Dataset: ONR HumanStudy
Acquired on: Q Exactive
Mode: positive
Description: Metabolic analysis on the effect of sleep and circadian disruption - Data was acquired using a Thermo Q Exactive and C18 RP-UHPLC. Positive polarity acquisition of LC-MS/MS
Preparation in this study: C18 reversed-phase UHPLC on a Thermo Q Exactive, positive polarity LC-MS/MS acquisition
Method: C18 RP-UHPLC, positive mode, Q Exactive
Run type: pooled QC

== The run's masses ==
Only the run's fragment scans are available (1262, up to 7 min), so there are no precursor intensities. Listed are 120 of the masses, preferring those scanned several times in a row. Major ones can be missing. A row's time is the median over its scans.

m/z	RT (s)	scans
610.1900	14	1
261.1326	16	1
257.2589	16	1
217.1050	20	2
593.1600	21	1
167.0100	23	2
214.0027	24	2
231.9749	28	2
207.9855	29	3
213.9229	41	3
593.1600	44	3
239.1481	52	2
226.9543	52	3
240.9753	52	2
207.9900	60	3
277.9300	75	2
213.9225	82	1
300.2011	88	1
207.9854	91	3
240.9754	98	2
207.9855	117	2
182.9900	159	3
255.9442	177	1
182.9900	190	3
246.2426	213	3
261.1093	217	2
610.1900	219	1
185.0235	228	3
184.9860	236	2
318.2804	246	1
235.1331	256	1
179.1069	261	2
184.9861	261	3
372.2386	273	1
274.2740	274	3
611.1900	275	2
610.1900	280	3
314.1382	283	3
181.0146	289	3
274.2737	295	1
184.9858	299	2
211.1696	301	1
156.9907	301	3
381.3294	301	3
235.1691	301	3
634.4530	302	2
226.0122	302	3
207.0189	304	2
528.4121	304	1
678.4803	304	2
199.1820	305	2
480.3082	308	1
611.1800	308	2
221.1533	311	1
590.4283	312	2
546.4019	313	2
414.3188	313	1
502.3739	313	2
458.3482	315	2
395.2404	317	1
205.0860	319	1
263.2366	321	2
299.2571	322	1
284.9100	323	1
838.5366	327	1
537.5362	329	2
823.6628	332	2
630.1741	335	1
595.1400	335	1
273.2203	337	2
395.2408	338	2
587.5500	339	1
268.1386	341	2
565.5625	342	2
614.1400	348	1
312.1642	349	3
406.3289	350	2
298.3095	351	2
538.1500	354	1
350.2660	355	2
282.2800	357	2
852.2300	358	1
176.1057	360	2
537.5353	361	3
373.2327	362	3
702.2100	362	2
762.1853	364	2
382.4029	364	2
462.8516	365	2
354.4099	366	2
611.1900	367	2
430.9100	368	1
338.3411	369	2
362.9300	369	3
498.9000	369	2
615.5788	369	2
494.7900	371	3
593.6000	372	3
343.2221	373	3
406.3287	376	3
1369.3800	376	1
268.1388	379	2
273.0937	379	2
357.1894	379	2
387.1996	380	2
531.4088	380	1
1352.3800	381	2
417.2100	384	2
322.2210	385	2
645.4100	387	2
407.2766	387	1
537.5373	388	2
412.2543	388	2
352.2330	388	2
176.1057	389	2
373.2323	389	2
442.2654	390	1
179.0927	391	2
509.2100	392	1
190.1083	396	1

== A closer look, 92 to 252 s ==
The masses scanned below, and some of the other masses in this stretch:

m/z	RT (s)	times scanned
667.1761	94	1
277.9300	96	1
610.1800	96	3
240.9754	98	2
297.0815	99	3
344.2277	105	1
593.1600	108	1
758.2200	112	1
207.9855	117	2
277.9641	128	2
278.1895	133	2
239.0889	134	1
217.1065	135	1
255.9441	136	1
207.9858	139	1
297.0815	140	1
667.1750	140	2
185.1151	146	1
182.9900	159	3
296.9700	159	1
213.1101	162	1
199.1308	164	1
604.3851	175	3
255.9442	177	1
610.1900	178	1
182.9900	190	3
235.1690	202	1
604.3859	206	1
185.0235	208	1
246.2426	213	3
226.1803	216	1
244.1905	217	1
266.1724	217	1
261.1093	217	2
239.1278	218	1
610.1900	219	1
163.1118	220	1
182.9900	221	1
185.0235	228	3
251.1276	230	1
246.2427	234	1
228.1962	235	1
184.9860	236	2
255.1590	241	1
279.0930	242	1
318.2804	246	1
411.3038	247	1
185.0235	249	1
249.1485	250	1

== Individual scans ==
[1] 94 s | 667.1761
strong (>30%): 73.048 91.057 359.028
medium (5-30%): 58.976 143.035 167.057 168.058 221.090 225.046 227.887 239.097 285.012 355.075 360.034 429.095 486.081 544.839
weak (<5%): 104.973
Likely siloxane background ion. Estimated probability 0.95.

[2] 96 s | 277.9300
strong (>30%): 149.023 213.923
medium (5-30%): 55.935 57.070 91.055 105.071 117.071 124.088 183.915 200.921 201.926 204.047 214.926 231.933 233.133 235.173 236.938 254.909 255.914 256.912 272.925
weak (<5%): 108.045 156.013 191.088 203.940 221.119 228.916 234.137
Likely inorganic or metal-containing ion. Estimated probability 0.80.

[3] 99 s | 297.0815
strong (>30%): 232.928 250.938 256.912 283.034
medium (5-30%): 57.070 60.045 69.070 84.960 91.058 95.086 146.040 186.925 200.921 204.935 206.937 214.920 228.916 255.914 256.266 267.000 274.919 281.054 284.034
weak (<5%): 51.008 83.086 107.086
Likely inorganic or metal-containing ion. This scan alone may not settle the call. Estimated probability 0.78.

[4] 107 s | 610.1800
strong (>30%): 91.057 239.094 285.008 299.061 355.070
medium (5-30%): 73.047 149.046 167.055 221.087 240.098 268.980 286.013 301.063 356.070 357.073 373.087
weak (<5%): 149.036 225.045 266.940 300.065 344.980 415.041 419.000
Likely siloxane background ion. Estimated probability 0.95.

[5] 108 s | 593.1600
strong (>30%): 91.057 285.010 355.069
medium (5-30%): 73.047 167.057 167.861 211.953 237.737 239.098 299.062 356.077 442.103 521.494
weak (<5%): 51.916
Likely siloxane background ion. Estimated probability 0.95.

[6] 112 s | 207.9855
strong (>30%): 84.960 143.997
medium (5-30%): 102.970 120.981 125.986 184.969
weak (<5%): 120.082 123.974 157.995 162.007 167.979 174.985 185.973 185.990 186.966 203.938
Likely inorganic or metal-containing ion. Estimated probability 0.80.

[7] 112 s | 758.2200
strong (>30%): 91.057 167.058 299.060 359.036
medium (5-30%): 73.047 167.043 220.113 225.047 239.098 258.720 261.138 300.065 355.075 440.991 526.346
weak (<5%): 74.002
Likely siloxane background ion. Estimated probability 0.95.

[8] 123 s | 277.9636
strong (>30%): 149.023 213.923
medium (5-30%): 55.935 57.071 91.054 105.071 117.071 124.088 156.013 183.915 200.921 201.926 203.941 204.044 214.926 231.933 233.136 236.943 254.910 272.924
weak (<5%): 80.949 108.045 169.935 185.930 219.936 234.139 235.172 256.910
Likely inorganic or metal-containing ion. Estimated probability 0.80.

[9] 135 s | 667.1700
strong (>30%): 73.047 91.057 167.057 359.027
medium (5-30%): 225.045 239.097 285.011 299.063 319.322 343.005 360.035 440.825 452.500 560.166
Likely siloxane background ion. Estimated probability 0.95.

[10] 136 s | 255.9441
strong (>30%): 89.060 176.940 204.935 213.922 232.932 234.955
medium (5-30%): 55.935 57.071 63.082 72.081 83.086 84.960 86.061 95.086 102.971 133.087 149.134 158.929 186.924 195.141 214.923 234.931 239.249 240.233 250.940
No formula scored well. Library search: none.

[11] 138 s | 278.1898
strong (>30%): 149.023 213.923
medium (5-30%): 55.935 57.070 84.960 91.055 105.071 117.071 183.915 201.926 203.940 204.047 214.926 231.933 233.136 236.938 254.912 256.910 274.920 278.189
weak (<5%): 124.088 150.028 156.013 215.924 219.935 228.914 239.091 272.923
Composition C20H24N+; not identified further. Some main peaks are unassigned, so the spectrum may be mixed.

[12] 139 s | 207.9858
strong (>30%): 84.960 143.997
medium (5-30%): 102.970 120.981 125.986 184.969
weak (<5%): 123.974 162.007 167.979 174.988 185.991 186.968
Likely inorganic or metal-containing ion. Estimated probability 0.80.

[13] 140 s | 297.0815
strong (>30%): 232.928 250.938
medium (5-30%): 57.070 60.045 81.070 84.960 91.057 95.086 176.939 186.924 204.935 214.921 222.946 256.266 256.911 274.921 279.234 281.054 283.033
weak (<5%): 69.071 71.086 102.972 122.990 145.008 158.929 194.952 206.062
Likely iron adduct ion: FeC10H25O4S+. Estimated probability 0.56.

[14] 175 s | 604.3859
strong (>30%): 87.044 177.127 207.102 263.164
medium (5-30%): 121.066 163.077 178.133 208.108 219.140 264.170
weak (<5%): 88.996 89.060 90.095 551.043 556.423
Cc1cc(CCC(=O)OCCOCCOCCOC(=O)CCc2cc(C)c(O)c(C(C)(C)C)c2)cc(C(C)(C)C)c1O or a close isomer (C34H50O8, [M+NH4]+). Estimated probability 0.94. Likely class: Benzene and substituted derivatives.
Annotated peaks: 87.044 C4H7O2+; 121.066 C8H9O+; 177.127 C12H17O+; 207.102 C12H15O3+; 219.140 C14H19O2+; 263.164 C16H23O3+
Candidates for C34H50O8 [M+NH4]+, with the chance of each: Cc1cc(CCC(=O)OCCOCCOCCOC(=O)CCc2cc(C)c(O)c(C(C)(C)C)c2)cc(C(C)(C)C)c1O, p=43%; other, p=57%

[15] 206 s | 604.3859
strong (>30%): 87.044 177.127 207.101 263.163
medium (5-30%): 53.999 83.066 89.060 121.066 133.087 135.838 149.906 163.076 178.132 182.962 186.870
Cc1cc(CCC(=O)OCCOCCOCCOC(=O)CCc2cc(C)c(O)c(C(C)(C)C)c2)cc(C(C)(C)C)c1O or a close isomer (C34H50O8, [M+NH4]+). Estimated probability 0.92. Likely class: Benzene and substituted derivatives.
Annotated peaks: 87.044 C4H7O2+; 121.066 C8H9O+; 163.076 C10H11O2+; 177.127 C12H17O+; 207.101 C12H15O3+; 263.163 C16H23O3+
Candidates for C34H50O8 [M+NH4]+, with the chance of each: Cc1cc(CCC(=O)OCCOCCOCCOC(=O)CCc2cc(C)c(O)c(C(C)(C)C)c2)cc(C(C)(C)C)c1O, p=42%; other, p=58%

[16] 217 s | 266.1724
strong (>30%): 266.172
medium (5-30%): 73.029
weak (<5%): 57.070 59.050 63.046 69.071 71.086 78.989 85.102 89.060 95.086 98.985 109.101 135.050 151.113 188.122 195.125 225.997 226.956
C13H25NNaO3+; most likely C13H25NO3 as [M+Na]+. No structure assigned. Estimated probability 0.92. Likely class: Fatty Acyls. Another ion of the same compound would help confirm this.
Annotated peaks: 57.070 C4H9+; 59.050 C3H7O+; 69.071 C5H9+; 71.086 C5H11+; 73.029 C3H5O2+; 85.102 C6H13+; 95.086 C7H11+; 109.101 C8H13+; 151.113 C10H15O+; 266.172 C13H25NNaO3+ precursor

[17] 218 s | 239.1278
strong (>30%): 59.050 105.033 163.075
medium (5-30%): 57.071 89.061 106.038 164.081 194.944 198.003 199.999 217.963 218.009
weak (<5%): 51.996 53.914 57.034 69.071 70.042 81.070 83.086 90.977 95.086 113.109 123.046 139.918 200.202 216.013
C13H19O4+; most likely C13H18O4 as [M+H]+. No structure assigned. Estimated probability 0.94.
Annotated peaks: 57.071 C4H9+; 59.050 C3H7O+; 83.086 C6H11+; 89.061 C4H9O2+; 95.086 C7H11+; 105.033 C7H5O+; 163.075 C10H11O2+
Candidates for C13H18O4 [M+H]+, with the chance of each: 2-[2-(2-methoxyethoxy)ethoxy]-1-phenylethanone, COCCOCCOCC(=O)c1ccccc1, p=14%; 1-(2-hydroxypropoxy)propan-2-yl benzoate, CC(O)COCC(C)OC(=O)c1ccccc1, p=9%; other, p=77%

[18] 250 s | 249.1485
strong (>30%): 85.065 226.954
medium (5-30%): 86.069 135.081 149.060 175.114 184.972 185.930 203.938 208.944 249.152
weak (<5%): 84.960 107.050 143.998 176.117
Composition C15H21O3+; not identified further. Estimated probability 0.94.
Annotated peaks: 85.065 C5H9O+; 135.081 C9H11O+; 149.060 C9H9O2+

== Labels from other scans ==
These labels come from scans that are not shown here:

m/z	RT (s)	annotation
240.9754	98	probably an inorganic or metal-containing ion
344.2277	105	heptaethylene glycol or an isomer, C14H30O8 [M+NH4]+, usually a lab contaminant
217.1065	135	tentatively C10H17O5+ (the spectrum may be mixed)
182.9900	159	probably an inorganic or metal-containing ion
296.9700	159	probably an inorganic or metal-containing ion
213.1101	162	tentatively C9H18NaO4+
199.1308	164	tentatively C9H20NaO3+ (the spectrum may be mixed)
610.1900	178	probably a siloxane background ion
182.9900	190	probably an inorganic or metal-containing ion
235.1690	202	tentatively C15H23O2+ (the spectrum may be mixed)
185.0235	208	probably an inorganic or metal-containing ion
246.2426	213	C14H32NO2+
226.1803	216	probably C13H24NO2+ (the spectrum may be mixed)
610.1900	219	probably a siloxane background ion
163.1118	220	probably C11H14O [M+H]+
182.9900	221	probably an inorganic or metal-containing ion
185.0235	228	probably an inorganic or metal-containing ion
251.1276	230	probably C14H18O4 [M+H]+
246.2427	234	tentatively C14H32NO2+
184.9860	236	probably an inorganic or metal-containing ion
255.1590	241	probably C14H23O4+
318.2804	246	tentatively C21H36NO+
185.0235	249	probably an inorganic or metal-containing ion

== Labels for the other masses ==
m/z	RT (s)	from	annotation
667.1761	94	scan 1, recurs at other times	probably a siloxane background ion (perhaps background, or a peak's tail)
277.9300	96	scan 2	probably an inorganic or metal-containing ion
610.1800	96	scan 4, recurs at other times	probably a siloxane background ion (perhaps background, or a peak's tail)
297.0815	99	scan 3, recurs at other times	probably an inorganic or metal-containing ion (perhaps background, or a peak's tail)
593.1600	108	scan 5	probably a siloxane background ion
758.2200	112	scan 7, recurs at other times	probably a siloxane background ion (perhaps background, or a peak's tail)
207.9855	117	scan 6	probably an inorganic or metal-containing ion
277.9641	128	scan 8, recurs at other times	probably an inorganic or metal-containing ion (perhaps background, or a peak's tail)
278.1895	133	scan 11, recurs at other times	probably C20H24N+ (the spectrum may be mixed) (perhaps background, or a peak's tail)
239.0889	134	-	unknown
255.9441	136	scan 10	unknown
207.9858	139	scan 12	probably an inorganic or metal-containing ion
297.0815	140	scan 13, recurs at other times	probably an iron adduct ion (perhaps background, or a peak's tail)
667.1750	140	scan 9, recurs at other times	probably a siloxane background ion (perhaps background, or a peak's tail)
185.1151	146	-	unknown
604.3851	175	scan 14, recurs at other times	Cc1cc(CCC(=O)OCCOCCOCCOC(=O)CCc2cc(C)c(O)c(C(C)(C)C)c2)cc(C(C)(C)C)c1O or an isomer, C34H50O8 [M+NH4]+, usually a lab contaminant (perhaps background, or a peak's tail)
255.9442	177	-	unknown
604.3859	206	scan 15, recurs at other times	Cc1cc(CCC(=O)OCCOCCOCCOC(=O)CCc2cc(C)c(O)c(C(C)(C)C)c2)cc(C(C)(C)C)c1O or an isomer, C34H50O8 [M+NH4]+, usually a lab contaminant (perhaps background, or a peak's tail)
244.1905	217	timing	probably [M+H]+ of the molecule that gives 266.1724 (C13H25NO3)
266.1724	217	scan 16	probably C13H25NO3 [M+Na]+
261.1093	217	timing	probably [M+Na]+ of the molecule that gives 239.1278 (C13H18O4)
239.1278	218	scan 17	probably C13H18O4 [M+H]+
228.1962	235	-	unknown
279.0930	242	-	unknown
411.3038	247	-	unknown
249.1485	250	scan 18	C15H21O3+

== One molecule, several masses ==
- At 217 s, 2 masses probably come from one molecule, C13H25NO3: 266.1724 [M+Na]+ and 244.1905 [M+H]+.
- At 218 s, 2 masses probably come from one molecule, C13H18O4: 239.1278 [M+H]+ and 261.1093 [M+Na]+.